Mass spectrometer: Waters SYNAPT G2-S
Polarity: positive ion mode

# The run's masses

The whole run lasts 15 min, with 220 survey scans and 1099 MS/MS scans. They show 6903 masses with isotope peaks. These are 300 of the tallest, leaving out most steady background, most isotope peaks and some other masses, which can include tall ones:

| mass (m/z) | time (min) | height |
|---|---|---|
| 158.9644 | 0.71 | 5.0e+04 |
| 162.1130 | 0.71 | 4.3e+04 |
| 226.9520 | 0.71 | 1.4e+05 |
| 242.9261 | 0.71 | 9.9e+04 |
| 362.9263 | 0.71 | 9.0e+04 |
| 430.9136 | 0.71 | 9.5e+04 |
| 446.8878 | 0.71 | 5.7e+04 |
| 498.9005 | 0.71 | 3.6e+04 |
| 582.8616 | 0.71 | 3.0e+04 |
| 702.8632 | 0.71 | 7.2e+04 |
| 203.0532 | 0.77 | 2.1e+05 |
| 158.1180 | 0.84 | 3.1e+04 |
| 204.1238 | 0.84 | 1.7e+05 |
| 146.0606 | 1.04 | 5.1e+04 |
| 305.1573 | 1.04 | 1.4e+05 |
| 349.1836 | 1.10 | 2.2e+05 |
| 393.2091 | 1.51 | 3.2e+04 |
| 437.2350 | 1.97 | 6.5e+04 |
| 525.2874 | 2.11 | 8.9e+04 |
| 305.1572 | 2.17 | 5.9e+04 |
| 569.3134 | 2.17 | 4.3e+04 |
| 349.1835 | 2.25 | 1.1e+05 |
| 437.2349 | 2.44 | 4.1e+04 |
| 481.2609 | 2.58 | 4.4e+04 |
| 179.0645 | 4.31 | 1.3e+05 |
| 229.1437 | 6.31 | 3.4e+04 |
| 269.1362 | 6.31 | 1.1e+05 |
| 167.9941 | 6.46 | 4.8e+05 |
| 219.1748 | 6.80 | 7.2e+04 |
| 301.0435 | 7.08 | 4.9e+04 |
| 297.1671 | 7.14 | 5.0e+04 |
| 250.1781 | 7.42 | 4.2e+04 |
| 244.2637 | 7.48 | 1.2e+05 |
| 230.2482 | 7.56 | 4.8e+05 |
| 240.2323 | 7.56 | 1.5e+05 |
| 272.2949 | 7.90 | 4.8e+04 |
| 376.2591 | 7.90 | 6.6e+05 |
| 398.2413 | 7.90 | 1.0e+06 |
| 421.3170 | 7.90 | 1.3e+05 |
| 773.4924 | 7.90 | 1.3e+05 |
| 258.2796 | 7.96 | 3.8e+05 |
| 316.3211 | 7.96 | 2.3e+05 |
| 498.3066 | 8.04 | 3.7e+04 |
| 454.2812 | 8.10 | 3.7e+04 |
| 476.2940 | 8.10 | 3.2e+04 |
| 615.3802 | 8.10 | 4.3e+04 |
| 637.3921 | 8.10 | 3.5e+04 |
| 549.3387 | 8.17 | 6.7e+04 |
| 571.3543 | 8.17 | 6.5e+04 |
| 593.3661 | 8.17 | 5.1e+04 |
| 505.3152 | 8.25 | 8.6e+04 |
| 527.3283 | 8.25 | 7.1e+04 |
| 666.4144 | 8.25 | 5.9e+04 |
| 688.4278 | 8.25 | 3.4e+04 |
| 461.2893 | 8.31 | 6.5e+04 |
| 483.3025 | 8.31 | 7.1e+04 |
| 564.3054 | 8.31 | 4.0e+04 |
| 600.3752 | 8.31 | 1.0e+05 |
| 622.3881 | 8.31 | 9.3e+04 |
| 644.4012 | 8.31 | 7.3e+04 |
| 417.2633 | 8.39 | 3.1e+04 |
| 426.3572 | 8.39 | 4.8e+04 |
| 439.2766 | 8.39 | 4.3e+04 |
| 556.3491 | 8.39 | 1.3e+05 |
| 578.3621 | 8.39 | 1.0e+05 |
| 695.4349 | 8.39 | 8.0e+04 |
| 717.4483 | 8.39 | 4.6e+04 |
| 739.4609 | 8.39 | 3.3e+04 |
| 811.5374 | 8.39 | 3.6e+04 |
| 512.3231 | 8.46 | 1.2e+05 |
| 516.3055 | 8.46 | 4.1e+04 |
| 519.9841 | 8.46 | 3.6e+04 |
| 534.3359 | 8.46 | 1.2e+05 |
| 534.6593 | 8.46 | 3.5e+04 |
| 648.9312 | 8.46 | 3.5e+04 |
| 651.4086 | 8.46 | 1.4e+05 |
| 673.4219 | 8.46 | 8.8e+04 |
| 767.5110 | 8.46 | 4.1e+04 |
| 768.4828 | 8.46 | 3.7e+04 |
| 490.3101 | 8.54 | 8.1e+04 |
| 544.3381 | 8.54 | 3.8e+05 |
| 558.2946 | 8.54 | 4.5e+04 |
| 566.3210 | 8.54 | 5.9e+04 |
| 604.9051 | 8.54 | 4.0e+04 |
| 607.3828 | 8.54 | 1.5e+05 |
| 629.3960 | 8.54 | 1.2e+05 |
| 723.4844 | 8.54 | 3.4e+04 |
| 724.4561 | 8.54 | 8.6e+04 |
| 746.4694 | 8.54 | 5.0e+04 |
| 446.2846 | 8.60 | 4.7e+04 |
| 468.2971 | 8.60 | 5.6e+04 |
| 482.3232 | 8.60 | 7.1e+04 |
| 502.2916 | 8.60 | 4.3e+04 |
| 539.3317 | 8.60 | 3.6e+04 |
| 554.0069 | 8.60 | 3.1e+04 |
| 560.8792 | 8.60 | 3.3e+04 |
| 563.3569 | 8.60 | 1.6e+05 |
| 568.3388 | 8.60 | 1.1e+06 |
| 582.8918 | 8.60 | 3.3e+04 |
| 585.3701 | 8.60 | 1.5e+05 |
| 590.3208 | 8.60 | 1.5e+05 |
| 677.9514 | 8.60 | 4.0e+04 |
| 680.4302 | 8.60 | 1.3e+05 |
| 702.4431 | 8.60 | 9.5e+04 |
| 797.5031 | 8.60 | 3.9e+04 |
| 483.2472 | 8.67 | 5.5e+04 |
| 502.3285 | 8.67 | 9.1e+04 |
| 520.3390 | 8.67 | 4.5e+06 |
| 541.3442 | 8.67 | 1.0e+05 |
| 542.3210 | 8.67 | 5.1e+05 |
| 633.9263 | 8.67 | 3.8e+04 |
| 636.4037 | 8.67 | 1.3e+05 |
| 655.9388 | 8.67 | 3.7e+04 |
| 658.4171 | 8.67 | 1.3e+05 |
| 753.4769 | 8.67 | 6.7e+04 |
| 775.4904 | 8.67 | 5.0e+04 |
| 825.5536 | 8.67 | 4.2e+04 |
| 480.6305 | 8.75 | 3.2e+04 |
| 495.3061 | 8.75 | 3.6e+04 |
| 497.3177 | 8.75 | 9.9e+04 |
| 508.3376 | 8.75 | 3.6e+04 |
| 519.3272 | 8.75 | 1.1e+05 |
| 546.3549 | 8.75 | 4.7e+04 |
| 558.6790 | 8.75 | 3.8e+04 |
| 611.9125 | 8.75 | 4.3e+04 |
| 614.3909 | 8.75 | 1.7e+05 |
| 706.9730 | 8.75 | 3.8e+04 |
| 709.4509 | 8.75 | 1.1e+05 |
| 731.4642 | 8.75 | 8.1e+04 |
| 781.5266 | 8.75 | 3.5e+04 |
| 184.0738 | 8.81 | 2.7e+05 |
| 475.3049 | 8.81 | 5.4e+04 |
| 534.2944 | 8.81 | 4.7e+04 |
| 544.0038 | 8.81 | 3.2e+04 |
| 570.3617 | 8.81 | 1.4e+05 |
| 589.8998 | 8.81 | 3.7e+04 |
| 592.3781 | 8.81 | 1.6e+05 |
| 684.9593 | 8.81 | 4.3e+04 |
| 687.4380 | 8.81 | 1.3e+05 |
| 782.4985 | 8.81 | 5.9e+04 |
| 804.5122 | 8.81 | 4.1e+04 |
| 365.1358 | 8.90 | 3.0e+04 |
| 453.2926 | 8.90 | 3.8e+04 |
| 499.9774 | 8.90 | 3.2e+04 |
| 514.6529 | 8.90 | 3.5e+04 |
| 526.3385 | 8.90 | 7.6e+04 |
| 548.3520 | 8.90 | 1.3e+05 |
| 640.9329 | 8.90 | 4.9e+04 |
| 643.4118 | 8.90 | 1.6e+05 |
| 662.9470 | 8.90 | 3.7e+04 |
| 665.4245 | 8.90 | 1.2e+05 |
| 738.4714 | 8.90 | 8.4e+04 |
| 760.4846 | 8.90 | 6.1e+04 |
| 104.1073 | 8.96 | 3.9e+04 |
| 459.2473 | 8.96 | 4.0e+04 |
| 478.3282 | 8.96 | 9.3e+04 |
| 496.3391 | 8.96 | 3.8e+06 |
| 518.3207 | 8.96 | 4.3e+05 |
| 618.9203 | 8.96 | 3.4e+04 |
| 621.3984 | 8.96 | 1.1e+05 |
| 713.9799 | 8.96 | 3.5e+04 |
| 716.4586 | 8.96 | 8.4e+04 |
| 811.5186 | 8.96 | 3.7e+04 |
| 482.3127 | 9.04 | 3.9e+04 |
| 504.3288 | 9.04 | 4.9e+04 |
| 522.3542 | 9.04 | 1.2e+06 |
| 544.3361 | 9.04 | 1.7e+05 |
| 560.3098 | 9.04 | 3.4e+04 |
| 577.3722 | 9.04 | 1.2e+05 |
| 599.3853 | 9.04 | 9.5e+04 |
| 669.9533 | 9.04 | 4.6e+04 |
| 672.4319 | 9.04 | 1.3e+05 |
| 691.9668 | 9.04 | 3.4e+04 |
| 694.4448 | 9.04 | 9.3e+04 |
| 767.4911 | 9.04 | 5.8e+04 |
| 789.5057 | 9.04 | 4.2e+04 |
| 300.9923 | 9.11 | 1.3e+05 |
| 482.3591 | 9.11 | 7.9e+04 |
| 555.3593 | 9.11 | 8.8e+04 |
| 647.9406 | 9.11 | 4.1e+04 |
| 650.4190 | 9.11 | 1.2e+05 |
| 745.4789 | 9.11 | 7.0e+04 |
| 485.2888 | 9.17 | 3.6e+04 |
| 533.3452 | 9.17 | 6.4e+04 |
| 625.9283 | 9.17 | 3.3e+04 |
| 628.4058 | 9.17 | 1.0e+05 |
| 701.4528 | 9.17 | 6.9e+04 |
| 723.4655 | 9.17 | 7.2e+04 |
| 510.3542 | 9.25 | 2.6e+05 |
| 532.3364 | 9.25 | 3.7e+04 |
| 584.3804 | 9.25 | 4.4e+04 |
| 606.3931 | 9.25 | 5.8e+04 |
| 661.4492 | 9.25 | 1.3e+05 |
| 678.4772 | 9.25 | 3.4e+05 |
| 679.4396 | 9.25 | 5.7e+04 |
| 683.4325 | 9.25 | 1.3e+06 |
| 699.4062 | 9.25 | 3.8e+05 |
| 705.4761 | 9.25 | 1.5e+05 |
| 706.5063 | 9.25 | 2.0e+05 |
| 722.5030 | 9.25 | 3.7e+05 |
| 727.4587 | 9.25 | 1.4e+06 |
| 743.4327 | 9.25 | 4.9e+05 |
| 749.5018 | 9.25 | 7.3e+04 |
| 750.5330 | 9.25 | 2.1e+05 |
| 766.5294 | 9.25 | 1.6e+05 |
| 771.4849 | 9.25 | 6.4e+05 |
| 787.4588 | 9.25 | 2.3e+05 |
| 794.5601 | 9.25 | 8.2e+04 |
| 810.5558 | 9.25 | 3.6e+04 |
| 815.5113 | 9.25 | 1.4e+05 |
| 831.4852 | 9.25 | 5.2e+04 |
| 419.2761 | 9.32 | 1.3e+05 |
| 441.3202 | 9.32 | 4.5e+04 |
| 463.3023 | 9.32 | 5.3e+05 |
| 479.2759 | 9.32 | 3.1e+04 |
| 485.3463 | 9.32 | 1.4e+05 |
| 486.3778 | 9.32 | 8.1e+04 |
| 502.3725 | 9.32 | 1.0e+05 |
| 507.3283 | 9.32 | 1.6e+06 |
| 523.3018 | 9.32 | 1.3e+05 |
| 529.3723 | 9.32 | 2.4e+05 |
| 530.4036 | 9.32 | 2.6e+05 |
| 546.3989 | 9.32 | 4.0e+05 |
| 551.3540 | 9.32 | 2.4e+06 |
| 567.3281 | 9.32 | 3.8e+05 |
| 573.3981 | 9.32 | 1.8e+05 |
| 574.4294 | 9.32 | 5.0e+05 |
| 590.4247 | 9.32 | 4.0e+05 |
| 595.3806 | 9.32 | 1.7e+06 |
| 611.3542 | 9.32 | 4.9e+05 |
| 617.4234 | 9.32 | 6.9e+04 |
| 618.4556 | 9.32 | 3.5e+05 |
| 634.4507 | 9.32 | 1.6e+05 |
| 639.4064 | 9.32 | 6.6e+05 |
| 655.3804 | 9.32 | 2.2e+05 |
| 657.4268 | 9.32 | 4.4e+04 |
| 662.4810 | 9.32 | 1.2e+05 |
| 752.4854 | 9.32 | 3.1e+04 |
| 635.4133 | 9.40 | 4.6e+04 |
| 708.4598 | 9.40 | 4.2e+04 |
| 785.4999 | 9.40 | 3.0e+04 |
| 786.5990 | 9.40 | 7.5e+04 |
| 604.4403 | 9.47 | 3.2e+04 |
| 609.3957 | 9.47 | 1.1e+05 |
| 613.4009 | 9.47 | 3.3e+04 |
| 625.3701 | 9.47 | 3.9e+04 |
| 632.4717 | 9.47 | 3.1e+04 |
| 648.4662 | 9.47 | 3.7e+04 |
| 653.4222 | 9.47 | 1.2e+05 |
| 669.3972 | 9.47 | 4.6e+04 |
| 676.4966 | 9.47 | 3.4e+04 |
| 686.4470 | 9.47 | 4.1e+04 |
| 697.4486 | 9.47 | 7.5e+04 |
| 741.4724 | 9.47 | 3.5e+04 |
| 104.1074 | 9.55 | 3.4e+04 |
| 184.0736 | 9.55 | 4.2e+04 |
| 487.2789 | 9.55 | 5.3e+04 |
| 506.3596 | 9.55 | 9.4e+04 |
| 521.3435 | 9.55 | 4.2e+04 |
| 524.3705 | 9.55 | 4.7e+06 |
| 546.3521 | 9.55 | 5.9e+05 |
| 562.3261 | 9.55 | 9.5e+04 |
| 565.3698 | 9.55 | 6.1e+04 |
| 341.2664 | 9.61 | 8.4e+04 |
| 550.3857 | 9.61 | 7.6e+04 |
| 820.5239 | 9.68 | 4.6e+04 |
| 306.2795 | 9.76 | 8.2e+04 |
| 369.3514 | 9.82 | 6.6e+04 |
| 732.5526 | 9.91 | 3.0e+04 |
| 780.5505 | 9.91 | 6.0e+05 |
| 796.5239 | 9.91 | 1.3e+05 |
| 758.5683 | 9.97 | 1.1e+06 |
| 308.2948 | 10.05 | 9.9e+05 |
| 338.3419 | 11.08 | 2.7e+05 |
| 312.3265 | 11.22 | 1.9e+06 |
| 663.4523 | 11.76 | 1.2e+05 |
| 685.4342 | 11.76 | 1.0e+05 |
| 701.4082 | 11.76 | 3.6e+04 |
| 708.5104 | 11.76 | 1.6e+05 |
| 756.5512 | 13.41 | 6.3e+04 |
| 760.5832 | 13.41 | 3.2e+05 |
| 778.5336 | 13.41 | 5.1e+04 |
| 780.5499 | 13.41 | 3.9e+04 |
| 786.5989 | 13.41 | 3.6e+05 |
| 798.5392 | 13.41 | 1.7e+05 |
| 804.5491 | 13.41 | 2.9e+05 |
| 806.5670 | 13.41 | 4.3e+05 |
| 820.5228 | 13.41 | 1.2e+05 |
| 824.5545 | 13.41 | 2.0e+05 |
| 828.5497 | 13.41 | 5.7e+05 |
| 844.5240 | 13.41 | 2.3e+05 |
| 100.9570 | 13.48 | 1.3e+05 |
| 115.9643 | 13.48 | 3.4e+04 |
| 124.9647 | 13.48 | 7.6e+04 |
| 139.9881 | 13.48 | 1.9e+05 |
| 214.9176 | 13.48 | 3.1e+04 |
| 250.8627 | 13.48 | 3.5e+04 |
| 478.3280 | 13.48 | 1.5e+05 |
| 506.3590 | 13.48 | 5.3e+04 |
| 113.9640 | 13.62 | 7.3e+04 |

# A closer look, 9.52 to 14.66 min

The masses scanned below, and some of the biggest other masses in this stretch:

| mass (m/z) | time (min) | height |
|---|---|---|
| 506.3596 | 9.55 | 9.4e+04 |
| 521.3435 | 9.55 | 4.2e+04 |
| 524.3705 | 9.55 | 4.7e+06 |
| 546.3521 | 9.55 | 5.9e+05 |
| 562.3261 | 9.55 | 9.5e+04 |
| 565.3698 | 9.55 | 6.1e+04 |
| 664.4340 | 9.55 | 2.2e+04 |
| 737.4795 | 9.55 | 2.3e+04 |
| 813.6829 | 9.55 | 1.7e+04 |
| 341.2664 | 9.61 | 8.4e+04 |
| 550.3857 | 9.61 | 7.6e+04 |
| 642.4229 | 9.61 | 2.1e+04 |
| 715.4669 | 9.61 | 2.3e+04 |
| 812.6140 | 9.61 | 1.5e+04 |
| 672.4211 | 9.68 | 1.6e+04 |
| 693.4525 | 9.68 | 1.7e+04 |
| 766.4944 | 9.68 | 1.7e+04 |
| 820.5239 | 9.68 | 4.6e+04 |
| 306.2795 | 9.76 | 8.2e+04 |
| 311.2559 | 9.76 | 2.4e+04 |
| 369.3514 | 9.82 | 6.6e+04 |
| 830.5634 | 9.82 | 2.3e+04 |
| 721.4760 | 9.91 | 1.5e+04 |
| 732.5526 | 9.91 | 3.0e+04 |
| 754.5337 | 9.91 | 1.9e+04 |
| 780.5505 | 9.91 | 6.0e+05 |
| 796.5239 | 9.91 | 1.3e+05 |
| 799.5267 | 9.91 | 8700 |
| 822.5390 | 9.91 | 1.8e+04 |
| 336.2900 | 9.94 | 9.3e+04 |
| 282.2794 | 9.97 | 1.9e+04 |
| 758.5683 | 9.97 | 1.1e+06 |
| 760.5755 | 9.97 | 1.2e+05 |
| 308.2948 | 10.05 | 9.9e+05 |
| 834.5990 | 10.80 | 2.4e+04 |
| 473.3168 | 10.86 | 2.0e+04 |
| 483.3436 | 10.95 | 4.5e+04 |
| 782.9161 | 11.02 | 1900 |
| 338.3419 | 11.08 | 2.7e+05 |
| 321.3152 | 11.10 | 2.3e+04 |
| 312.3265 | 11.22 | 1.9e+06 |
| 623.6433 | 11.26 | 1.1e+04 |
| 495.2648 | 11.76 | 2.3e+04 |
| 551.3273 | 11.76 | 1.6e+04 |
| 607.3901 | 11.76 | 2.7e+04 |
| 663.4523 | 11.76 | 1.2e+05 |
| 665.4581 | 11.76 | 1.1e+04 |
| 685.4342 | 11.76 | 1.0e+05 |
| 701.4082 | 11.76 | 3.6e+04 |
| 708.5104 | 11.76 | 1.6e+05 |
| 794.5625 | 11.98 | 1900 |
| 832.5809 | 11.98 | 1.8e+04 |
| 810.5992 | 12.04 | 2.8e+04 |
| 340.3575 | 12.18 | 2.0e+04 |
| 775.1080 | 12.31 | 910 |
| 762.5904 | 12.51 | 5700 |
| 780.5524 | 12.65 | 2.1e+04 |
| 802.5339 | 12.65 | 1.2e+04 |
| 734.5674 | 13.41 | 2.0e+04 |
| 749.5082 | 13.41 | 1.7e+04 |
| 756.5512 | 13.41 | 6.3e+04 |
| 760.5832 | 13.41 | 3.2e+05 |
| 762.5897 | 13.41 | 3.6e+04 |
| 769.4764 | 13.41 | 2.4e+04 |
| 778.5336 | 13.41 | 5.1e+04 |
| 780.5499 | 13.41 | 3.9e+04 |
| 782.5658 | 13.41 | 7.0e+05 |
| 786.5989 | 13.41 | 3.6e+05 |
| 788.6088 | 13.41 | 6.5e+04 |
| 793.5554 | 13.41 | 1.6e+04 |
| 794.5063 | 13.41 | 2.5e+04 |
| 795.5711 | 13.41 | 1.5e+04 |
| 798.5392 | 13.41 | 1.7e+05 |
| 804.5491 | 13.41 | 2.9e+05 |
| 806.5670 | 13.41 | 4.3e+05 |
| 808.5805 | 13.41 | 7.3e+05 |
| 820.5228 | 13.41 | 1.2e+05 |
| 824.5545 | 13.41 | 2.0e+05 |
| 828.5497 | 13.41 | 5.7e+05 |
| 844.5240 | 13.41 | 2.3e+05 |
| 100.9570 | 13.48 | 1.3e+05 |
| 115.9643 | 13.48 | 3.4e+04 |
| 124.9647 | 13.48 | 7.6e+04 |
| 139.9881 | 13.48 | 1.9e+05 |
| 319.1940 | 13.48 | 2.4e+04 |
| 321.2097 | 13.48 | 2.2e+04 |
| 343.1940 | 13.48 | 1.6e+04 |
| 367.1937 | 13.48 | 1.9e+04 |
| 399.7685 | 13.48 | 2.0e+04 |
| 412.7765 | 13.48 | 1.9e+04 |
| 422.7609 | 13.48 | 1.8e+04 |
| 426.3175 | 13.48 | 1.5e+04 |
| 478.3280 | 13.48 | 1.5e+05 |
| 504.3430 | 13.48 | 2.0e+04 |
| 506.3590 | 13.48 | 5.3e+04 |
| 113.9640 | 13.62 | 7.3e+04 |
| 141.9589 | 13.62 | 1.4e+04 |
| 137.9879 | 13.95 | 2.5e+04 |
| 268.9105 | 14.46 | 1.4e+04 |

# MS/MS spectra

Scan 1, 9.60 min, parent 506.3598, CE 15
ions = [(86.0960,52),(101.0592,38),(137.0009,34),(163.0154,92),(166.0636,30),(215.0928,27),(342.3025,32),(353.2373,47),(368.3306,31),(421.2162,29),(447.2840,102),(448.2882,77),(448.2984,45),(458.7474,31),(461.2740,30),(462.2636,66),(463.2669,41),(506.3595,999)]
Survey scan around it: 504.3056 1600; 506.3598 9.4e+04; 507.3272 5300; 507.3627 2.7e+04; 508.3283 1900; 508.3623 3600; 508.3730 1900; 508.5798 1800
Best ion formula, uncertain: C26H53NO6P+.

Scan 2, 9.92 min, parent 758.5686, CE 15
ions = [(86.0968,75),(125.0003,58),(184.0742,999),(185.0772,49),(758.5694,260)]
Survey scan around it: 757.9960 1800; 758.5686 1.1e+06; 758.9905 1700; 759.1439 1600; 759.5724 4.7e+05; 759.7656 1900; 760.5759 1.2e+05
A weak lead: PC 34:2, C42H80NO8P, [M+H]+. (p = 0.54).
Peak formulas, by exact mass: 758.5694: precursor; 184.0742: C5H15NO4P+; 125.0003: C2H6O4P+; 86.0968: C5H12N+

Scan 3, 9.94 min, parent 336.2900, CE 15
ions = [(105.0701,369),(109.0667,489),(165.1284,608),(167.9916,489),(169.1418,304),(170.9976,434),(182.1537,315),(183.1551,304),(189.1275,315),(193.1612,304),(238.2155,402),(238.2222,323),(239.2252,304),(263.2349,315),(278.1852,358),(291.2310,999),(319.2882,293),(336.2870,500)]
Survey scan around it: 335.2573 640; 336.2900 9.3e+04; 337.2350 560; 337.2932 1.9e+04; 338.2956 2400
Not annotated.

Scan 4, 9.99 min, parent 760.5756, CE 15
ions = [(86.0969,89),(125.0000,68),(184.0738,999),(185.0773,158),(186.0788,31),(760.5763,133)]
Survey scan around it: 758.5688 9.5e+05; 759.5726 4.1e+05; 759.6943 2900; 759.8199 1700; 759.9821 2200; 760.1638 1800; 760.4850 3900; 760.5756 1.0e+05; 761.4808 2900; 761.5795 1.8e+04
Likely the lipid PC 34:2 (C42H80NO8P, [M+H]+). The selected precursor is its M+2 isotope peak. (p = 0.84)

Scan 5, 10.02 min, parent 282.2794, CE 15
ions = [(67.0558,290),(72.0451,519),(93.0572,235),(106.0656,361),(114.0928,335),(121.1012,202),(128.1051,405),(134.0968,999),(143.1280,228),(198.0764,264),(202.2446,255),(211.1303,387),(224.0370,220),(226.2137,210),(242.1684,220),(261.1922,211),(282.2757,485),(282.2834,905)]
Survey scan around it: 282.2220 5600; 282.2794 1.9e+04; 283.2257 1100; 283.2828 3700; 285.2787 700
Best ion formula, uncertain: C18H36NO+. A better scan would help confirm this.

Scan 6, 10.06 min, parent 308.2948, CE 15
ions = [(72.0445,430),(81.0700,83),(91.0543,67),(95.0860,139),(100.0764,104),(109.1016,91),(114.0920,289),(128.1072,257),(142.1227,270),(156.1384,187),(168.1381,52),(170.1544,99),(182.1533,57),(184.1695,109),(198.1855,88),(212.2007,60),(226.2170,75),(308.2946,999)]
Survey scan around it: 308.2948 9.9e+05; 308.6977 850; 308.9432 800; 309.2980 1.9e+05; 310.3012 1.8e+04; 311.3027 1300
A weak lead: FA 18:2 amide of dimethylamine, C20H37NO, [M+H]+. (p = 0.59).
Peak formulas, by exact mass: 308.2946: precursor; 226.2170: C14H28NO+ loss of C6H10; 198.1855: C12H24NO+; 184.1695: C11H22NO+; 170.1544: C10H20NO+; 168.1381: C10H18NO+; 156.1384: C9H18NO+; 142.1227: C8H16NO+; 128.1072: C7H14NO+; 114.0920: C6H12NO+; 109.1016: C8H13+; 100.0764: C5H10NO+; 95.0860: C7H11+; 91.0543: C7H7+; 81.0700: C6H9+; 72.0445: C3H6NO+

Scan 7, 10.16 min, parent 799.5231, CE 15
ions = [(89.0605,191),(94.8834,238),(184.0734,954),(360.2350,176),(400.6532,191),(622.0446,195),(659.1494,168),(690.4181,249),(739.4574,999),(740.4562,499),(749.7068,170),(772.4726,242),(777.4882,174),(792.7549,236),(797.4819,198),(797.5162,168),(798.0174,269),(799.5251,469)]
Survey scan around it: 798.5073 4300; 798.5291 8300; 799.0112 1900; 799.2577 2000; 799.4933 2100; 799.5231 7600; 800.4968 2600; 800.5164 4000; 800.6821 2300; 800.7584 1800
A weak lead: PS 36:5, C42H72NO10P, [M+NH4]+. The spectrum may be mixed.

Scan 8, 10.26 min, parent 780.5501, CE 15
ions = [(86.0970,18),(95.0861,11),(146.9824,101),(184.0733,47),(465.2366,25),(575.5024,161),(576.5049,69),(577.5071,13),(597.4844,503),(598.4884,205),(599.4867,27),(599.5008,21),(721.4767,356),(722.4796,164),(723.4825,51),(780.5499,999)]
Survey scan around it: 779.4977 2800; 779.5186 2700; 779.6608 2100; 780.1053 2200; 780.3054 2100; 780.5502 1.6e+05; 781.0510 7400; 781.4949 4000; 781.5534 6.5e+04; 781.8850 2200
This mass peaks at the same time as that of scan 2, and together they fit one molecule, C42H80NO8P, as [M+H]+ there and [M+Na]+ here. That would make the ion C42H80NNaO8P+.

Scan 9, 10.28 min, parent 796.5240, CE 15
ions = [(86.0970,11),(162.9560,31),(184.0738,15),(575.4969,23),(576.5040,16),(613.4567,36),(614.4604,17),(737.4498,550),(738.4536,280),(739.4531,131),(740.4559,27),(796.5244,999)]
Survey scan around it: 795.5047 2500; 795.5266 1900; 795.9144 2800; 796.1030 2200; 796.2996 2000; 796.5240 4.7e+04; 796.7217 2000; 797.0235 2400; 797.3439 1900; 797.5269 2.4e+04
This mass peaks at the same time as that of scan 2, and the two masses fit one molecule, C42H80NO8P, as [M+H]+ there and [M+K]+ here. So this ion is probably C42H80KNO8P+.

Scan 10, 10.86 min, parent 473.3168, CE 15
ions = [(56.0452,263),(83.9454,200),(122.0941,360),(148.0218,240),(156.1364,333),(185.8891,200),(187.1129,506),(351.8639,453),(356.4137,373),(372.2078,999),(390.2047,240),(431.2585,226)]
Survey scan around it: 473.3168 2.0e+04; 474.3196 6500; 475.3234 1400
Composition C29H46O3P+; not identified further. A better scan would help confirm this. Much of the strong signal is not assigned to this ion.

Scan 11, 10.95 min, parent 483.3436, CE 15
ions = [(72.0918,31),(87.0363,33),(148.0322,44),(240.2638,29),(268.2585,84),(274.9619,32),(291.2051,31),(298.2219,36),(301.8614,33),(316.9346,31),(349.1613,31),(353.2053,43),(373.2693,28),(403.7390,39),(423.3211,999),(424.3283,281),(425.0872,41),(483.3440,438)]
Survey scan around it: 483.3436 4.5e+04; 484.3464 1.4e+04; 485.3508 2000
Composition C29H48NaO4+; not identified further. A better scan would help confirm this.

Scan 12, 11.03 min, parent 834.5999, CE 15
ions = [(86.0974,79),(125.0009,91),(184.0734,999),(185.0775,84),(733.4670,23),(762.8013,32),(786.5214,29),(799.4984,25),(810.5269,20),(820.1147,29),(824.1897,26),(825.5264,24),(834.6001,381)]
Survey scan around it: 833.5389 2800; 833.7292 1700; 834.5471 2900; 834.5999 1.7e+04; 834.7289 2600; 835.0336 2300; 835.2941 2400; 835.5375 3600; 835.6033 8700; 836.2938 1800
Likely the lipid PC 40:6 (C48H84NO8P, [M+H]+). A better scan would help confirm this. (p = 0.71) The spectrum may be mixed.
Peak formulas, by exact mass: 834.6001: precursor; 184.0734: C5H15NO4P+; 125.0009: C2H6O4P+; 86.0974: C5H12N+

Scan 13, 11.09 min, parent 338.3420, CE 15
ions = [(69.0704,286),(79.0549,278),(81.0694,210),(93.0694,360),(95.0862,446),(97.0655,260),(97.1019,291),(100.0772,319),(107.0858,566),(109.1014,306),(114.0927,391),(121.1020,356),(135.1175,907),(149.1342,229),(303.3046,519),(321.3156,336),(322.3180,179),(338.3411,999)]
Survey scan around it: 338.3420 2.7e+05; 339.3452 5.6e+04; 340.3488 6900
A weak lead: FA 22:1 amide, C22H43NO, [M+H]+. (p = 0.56).
Peak formulas, by exact mass: 338.3411: precursor; 321.3156: C22H41O+ loss of NH3; 135.1175: C10H15+; 121.1020: C9H13+; 114.0927: C6H12NO+; 109.1014: C8H13+; 107.0858: C8H11+; 97.1019: C7H13+; 97.0655: C6H9O+; 95.0862: C7H11+; 93.0694: C7H9+; 81.0694: C6H9+; 79.0549: C6H7+; 69.0704: C5H9+

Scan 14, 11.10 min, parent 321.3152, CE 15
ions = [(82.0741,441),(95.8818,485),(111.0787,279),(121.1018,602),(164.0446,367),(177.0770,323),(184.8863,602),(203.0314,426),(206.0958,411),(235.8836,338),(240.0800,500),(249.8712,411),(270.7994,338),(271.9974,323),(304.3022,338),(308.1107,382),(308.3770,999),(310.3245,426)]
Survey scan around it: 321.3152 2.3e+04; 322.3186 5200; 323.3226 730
Best ion formula, uncertain: C22H41O+. Another ion of the same compound would help confirm this. Much of the strong signal is not assigned to this ion.

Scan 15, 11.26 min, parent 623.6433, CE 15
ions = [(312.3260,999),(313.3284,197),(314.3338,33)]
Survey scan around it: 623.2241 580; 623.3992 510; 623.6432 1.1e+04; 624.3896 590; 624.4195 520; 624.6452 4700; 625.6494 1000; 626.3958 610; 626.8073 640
Best ion formula, uncertain: C40H83N2O2+.

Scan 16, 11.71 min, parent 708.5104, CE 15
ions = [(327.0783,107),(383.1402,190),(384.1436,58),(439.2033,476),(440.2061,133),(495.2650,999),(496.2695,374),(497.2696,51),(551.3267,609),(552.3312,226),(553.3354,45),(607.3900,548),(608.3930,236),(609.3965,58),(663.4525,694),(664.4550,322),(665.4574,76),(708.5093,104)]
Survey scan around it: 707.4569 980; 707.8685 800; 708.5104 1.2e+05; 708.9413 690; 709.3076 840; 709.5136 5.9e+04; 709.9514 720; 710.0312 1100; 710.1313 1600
Ranked ion formulas (unconfirmed): C37H76NO7P2+, score 0.27.

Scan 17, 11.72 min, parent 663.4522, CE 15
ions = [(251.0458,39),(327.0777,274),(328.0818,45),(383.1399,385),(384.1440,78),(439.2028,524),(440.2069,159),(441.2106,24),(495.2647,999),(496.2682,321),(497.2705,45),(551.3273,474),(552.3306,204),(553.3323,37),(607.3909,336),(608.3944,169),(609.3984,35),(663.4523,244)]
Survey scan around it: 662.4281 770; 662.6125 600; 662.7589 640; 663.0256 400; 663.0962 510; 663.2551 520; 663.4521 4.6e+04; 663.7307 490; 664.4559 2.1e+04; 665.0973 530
Composition C42H64O4P+; not identified further. A better scan would help confirm this.

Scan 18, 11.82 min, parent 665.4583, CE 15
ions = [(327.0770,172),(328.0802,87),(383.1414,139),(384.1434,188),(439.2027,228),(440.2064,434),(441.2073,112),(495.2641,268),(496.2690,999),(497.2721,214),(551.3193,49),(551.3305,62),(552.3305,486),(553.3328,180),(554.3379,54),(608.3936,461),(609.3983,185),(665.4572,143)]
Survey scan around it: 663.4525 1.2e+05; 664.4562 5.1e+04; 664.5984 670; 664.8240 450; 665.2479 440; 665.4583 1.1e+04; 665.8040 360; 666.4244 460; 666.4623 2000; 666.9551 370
Best ion formula, uncertain: C42H64O4P+. The selected precursor is its M+2 isotope peak.

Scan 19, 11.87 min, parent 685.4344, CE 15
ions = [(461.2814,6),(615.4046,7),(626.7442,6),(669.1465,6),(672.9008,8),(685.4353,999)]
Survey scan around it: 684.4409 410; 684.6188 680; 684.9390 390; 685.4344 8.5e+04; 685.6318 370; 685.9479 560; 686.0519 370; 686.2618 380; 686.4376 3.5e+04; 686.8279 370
Comes out with scan 17, and the two masses fit one molecule, C42H63O4P, as [M+H]+ there and [M+Na]+ here. So this ion is probably C42H63NaO4P+.

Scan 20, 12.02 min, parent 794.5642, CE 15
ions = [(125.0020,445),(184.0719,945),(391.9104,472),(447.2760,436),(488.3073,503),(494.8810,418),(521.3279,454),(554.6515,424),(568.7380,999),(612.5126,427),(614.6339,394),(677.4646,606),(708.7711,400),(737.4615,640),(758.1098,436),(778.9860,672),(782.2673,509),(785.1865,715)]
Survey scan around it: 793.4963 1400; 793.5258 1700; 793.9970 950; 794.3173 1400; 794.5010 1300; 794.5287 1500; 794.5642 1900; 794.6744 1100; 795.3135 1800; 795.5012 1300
Best ion formula, uncertain: C43H82NNaO8P+. Another ion of the same compound would help confirm this. The spectrum may be mixed.

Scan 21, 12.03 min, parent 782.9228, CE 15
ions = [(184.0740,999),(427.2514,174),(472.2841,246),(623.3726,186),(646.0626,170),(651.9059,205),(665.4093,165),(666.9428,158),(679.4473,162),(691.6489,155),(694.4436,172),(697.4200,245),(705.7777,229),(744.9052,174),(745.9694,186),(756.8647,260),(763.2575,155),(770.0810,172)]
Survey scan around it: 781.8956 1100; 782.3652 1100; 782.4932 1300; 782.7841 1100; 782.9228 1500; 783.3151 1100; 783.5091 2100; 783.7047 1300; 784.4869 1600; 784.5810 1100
No confident match or formula. The spectrum may be mixed.

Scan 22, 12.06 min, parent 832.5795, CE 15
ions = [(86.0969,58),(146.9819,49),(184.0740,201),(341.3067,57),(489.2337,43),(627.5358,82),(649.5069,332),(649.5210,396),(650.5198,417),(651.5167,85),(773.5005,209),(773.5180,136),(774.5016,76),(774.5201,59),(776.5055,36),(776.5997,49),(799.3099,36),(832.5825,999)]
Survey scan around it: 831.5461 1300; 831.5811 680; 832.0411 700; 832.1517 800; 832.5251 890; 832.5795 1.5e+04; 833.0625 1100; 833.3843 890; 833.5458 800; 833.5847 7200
Best ion formula, uncertain: C46H84NNaO8P+. A better scan would help confirm this. (p = 0.75) The spectrum may be mixed.
Peak formulas, by exact mass: 832.5825: precursor; 341.3067: C21H41O3+; 146.9819: C2H5NaO4P+; 86.0969: C5H12N+

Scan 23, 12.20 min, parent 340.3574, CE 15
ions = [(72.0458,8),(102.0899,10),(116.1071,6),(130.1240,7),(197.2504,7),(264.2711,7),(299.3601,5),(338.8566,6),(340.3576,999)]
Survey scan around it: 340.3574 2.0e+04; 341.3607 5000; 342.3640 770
Composition C22H46NO+; not identified further. A better scan would help confirm this.

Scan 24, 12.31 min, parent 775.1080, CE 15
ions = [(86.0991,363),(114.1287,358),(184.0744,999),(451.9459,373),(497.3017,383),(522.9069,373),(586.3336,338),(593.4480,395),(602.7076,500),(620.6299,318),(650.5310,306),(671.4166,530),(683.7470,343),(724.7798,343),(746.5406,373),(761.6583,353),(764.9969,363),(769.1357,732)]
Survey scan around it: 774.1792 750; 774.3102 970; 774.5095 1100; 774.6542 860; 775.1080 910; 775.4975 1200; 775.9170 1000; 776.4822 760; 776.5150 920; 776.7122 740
No confident match or formula. The spectrum may be mixed.

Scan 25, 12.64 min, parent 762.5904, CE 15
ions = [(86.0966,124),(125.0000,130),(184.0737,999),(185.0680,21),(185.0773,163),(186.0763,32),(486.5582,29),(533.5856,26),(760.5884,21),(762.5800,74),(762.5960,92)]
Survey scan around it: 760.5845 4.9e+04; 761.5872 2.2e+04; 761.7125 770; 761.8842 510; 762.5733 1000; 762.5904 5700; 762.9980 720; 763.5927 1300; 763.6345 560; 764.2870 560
Likely the lipid PC 34:1 (C42H82NO8P, [M+H]+). The selected precursor is its M+2 isotope peak. (p = 0.83) The spectrum may be mixed.

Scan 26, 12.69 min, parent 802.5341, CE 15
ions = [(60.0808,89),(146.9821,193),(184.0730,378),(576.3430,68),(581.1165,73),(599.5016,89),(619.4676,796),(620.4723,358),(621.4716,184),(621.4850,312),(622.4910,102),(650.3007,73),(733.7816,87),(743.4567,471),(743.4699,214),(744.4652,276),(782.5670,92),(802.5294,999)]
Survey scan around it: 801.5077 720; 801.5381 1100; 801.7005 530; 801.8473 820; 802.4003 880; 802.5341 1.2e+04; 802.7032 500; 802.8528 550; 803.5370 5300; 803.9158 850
Not annotated. The spectrum may be mixed.

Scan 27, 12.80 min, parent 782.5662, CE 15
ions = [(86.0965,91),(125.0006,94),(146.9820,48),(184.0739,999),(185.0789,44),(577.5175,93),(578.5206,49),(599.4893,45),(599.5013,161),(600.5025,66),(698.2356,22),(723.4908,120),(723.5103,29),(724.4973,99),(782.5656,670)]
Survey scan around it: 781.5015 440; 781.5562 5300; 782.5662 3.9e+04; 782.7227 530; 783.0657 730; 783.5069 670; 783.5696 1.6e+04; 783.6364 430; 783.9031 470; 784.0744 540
C42H82NO8P, [M+Na]+: PC 34:1 or an isomer (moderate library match).
Peak formulas, by exact mass: 782.5656: precursor; 599.5013: C37H68NaO4+; 146.9820: C2H5NaO4P+; 86.0965: C5H12N+

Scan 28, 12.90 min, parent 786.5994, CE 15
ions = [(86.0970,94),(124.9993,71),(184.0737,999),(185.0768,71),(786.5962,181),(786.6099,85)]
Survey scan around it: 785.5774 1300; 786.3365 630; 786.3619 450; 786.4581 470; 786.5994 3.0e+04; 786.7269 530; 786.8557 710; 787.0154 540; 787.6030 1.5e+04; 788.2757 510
phosphatidylcholine; PC 36:2; C44H84NO8P; [M+H]+.
Peak formulas, by exact mass: 786.6099: precursor; 786.5962: precursor; 184.0737: C5H15NO4P+; 86.0970: C5H12N+

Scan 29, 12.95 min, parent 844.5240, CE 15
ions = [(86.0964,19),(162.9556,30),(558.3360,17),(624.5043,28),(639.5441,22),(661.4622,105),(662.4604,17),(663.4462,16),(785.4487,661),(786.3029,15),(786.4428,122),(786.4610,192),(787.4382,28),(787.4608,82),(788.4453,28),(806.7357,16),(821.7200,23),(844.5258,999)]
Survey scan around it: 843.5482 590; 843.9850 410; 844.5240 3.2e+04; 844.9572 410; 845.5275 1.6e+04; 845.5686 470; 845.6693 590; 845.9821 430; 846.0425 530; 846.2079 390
Best ion formula, uncertain: C46H80KNO8P+. Another ion of the same compound would help confirm this.

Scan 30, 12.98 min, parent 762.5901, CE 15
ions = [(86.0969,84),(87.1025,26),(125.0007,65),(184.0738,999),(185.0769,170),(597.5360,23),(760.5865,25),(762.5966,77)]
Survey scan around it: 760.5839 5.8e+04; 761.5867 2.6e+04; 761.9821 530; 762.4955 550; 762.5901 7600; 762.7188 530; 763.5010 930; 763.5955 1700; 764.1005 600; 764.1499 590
Likely the lipid PC 34:1 (C42H82NO8P, [M+H]+). The selected precursor is its M+2 isotope peak. (p = 0.82) The spectrum may be mixed.

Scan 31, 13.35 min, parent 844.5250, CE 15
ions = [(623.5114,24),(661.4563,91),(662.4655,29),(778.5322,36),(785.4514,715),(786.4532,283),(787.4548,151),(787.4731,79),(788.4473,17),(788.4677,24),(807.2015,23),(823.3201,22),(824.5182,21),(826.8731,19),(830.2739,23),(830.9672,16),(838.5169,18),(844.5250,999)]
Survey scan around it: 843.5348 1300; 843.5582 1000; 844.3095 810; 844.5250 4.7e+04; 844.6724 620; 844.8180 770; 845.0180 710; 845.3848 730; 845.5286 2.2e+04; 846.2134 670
Best ion formula, uncertain: C46H80KNO8P+. Another ion of the same compound would help confirm this.

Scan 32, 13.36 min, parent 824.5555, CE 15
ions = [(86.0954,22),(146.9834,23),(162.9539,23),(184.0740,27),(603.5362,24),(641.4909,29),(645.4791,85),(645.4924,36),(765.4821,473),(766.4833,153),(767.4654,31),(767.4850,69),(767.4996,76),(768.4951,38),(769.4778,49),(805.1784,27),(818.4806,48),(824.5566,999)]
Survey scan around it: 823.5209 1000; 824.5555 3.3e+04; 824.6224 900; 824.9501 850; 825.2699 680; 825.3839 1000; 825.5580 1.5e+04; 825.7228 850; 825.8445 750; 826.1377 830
This mass peaks at the same time as that of scan 28, and the two masses fit one molecule, C44H84NO8P, as [M+H]+ there and [M+K]+ here. So this ion is probably C44H84KNO8P+.

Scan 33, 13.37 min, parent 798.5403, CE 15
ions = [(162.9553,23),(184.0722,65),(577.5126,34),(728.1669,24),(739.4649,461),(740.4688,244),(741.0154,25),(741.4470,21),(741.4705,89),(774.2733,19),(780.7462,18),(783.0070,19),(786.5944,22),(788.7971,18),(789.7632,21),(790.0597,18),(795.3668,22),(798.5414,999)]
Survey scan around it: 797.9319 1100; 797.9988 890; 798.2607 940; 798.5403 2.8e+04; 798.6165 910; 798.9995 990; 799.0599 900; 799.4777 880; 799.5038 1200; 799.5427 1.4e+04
This mass peaks at the same time as that of scan 27, and together they fit one molecule, C42H82NO8P, as [M+Na]+ there and [M+K]+ here. The ion is then C42H82KNO8P+.

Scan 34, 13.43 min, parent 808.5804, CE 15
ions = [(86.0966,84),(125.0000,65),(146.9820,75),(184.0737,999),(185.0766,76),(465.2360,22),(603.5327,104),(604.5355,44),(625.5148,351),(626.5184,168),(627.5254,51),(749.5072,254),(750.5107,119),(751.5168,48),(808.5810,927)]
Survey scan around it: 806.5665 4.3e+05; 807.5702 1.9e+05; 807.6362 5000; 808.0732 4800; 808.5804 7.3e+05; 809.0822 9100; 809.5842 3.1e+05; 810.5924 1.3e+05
This mass peaks at the same time as that of scan 28, and together they fit one molecule, C44H84NO8P, as [M+H]+ there and [M+Na]+ here. The ion is then C44H84NNaO8P+.
Peak formulas, by exact mass: 808.5810: precursor; 603.5327: C37H72NaO4+; 146.9820: C2H5NaO4P+; 86.0966: C5H12N+

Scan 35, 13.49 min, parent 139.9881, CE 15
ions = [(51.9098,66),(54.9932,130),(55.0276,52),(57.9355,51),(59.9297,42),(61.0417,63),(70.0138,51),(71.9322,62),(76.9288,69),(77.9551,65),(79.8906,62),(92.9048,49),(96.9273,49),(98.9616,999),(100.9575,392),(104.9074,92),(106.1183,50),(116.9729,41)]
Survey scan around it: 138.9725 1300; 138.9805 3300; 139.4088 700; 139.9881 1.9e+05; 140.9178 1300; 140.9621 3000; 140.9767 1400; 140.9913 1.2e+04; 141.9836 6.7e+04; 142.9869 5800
Reads as inorganic or metal-containing ion. A better scan would help confirm this. (p = 0.78)

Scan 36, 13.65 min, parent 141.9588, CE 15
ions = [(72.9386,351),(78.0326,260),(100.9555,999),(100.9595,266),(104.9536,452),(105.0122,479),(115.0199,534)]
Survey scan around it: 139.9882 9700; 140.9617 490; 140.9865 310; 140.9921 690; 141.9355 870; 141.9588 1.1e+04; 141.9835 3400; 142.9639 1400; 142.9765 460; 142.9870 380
Reads as inorganic or metal-containing ion. A better scan would help confirm this. (p = 0.77)

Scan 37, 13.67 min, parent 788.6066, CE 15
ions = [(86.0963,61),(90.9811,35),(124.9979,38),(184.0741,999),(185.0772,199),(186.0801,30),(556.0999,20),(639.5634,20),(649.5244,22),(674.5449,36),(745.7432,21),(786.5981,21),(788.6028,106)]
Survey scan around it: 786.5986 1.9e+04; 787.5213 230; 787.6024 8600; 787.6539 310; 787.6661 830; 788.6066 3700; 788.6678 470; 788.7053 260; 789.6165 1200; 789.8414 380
Best ion formula, uncertain: C44H85NO8P+. The selected precursor is its M+2 isotope peak. (p = 0.60)

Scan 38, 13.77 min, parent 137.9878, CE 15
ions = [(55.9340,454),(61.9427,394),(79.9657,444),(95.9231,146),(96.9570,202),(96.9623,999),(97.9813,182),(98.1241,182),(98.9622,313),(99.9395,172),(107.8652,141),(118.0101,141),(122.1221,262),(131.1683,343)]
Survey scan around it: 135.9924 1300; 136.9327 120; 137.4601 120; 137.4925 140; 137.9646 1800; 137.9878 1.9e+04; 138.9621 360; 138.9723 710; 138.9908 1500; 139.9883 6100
Reads as inorganic or metal-containing ion. A better scan would help confirm this. (p = 0.78)

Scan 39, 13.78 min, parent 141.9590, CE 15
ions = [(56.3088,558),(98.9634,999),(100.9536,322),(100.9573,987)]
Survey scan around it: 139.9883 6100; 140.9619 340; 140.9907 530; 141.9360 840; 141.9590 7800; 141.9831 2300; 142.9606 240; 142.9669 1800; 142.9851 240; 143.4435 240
Reads as inorganic or metal-containing ion. A better scan would help confirm this. (p = 0.78)

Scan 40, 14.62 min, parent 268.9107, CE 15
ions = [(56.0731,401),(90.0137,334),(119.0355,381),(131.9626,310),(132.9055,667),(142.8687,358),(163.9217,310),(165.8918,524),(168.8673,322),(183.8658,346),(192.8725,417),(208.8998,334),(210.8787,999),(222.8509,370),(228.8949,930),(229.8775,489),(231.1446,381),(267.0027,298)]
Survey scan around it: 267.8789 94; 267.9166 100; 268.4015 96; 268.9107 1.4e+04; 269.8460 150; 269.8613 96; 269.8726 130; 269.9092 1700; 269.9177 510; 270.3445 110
Unassigned.

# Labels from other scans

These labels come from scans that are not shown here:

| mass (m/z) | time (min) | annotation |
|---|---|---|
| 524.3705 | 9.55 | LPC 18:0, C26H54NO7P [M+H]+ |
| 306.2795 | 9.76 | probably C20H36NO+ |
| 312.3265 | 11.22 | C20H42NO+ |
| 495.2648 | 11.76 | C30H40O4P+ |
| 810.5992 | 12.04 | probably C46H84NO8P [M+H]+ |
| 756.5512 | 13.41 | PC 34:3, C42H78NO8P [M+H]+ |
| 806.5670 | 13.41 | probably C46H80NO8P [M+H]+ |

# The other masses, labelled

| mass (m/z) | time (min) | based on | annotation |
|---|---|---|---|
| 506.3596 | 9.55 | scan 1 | tentatively C26H53NO6P+ |
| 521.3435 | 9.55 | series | likely a PEG-type polymer or detergent, one of a series 44.026 Da apart in neutral mass |
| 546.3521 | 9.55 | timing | probably [M+Na]+ of the molecule that gives 524.3705 (LPC 18:0) |
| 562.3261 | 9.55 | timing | probably [M+K]+ of the molecule that gives 524.3705 (LPC 18:0) |
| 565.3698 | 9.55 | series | likely a PEG-type polymer or detergent, one of a series 44.026 Da apart in neutral mass |
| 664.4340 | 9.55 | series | likely a PEG-type polymer or detergent, one of a series 44.026 Da apart in neutral mass |
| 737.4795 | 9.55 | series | likely a PEG-type polymer or detergent, one of a series 44.026 Da apart in neutral mass |
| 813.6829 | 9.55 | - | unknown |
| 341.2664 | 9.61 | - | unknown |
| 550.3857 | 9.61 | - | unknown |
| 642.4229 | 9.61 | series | likely a PEG-type polymer or detergent, one of a series 44.026 Da apart in neutral mass |
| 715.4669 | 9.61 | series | likely a PEG-type polymer or detergent, one of a series 44.026 Da apart in neutral mass |
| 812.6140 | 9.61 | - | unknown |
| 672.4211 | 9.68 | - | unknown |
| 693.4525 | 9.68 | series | likely a PEG-type polymer or detergent, one of a series 44.026 Da apart in neutral mass |
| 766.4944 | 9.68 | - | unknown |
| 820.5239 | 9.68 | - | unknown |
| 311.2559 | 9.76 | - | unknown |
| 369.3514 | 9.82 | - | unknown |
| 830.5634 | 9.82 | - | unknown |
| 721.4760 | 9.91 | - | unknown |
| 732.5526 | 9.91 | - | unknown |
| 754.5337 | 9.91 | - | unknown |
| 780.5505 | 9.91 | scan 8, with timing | probably [M+Na]+ of the molecule that gives 758.5683 (tentatively PC 34:2) |
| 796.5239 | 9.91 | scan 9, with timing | probably [M+K]+ of the molecule that gives 758.5683 (tentatively PC 34:2) |
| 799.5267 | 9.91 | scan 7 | tentatively PS 36:5, C42H72NO10P [M+NH4]+ (the spectrum may be mixed) |
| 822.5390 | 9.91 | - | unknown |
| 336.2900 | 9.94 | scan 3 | unknown |
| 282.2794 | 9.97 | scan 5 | tentatively C18H36NO+ |
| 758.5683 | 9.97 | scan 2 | tentatively PC 34:2, C42H80NO8P [M+H]+ |
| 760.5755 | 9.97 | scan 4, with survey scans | probably an isotope peak of 758.5683 |
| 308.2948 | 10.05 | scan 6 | tentatively FA 18:2 amide of dimethylamine, C20H37NO [M+H]+ |
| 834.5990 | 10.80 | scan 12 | likely PC 40:6, C48H84NO8P [M+H]+ (the spectrum may be mixed) |
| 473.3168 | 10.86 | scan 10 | probably C29H46O3P+ (the spectrum may be mixed) |
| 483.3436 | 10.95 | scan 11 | probably C29H48NaO4+ |
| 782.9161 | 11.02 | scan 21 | unknown |
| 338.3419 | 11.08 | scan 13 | tentatively FA 22:1 amide, C22H43NO [M+H]+, usually a lab contaminant |
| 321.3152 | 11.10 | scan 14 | tentatively C22H41O+ (the spectrum may be mixed) |
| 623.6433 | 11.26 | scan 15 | tentatively C40H83N2O2+ |
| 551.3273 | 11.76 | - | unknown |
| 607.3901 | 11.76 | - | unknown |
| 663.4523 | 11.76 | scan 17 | probably C42H64O4P+, which with 685.4342 and 701.4082 fits [M+H]+ of C42H63O4P |
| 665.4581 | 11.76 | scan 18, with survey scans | probably an isotope peak of 663.4523 |
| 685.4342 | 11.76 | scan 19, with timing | probably [M+Na]+ of the molecule that gives 663.4523 (C42H63O4P) |
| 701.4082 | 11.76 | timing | probably [M+K]+ of the molecule that gives 663.4523 (C42H63O4P) |
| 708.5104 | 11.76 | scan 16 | unknown |
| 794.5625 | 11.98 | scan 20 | tentatively C43H82NNaO8P+ (the spectrum may be mixed) |
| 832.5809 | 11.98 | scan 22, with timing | probably [M+Na]+ of the molecule that gives 810.5992 (C46H84NO8P) |
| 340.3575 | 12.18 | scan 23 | probably C22H46NO+ |
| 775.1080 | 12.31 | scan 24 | unknown |
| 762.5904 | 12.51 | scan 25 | perhaps an isotope peak of C42H83NO8P+ |
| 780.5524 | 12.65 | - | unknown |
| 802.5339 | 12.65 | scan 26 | unknown |
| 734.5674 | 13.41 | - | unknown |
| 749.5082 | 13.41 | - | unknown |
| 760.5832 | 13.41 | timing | probably [M+H]+ of the molecule that gives 782.5658 (tentatively PC 34:1 or an isomer) |
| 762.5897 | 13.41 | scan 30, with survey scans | probably an isotope peak of 760.5832 |
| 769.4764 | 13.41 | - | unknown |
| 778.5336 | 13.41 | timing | probably [M+Na]+ of the molecule that gives 756.5512 (PC 34:3) |
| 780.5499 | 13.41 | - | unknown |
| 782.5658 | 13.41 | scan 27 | tentatively PC 34:1 or an isomer, C42H82NO8P [M+Na]+ |
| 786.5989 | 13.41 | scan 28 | PC 36:2, C44H84NO8P [M+H]+ |
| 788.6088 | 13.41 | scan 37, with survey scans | probably an isotope peak of 786.5989 |
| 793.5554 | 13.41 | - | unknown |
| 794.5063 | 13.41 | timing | probably [M+K]+ of the molecule that gives 756.5512 (PC 34:3) |
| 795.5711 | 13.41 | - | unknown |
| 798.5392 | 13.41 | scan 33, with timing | probably [M+K]+ of the molecule that gives 782.5658 (tentatively PC 34:1 or an isomer) |
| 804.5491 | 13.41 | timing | probably [M+2Na-H]+ of the molecule that gives 782.5658 (tentatively PC 34:1 or an isomer) |
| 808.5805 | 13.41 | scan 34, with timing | probably [M+Na]+ of the molecule that gives 786.5989 (PC 36:2) |
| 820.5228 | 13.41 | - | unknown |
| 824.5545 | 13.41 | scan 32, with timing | probably [M+K]+ of the molecule that gives 786.5989 (PC 36:2) |
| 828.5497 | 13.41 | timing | probably [M+Na]+ of the molecule that gives 806.5670 (C46H80NO8P) |
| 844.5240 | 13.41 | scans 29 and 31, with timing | probably [M+K]+ of the molecule that gives 806.5670 (C46H80NO8P) |
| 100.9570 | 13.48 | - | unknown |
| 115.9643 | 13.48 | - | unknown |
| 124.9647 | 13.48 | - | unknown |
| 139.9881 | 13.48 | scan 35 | probably an inorganic or metal-containing ion |
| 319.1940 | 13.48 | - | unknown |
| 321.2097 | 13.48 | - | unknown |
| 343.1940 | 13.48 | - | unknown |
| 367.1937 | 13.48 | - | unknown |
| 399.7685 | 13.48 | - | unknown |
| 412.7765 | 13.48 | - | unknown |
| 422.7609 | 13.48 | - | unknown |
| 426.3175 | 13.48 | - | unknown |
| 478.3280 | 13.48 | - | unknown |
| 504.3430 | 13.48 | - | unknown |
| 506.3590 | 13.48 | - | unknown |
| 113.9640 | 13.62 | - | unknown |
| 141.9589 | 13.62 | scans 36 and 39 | probably an inorganic or metal-containing ion |
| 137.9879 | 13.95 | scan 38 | probably an inorganic or metal-containing ion |
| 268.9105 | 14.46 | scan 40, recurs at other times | unknown (perhaps background, or a peak's tail) |

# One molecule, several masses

- At 9.55 min, 3 masses probably come from one molecule, LPC 18:0 (C26H54NO7P): 524.3705 [M+H]+, 546.3521 [M+Na]+ and 562.3261 [M+K]+.
- At 9.97 min, 3 masses probably come from one molecule, tentatively PC 34:2 (C42H80NO8P): 758.5683 [M+H]+, 780.5505 [M+Na]+ and 796.5239 [M+K]+.
- At 11.76 min, 3 masses probably come from one molecule, C42H63O4P: 663.4523 [M+H]+, 685.4342 [M+Na]+ and 701.4082 [M+K]+.
- At 12.04 min, 2 masses probably come from one molecule, C46H84NO8P: 810.5992 [M+H]+ and 832.5809 [M+Na]+.
- At 13.41 min, 3 masses probably come from one molecule, PC 36:2 (C44H84NO8P): 786.5989 [M+H]+, 808.5805 [M+Na]+ and 824.5545 [M+K]+.
- At 13.41 min, 3 masses probably come from one molecule, PC 34:3 (C42H78NO8P): 756.5512 [M+H]+, 778.5336 [M+Na]+ and 794.5063 [M+K]+.
- At 13.41 min, 4 masses probably come from one molecule, tentatively PC 34:1 or an isomer (C42H82NO8P): 782.5658 [M+Na]+, 760.5832 [M+H]+, 798.5392 [M+K]+ and 804.5491 [M+2Na-H]+.
- At 13.41 min, 3 masses probably come from one molecule, C46H80NO8P: 806.5670 [M+H]+, 828.5497 [M+Na]+ and 844.5240 [M+K]+.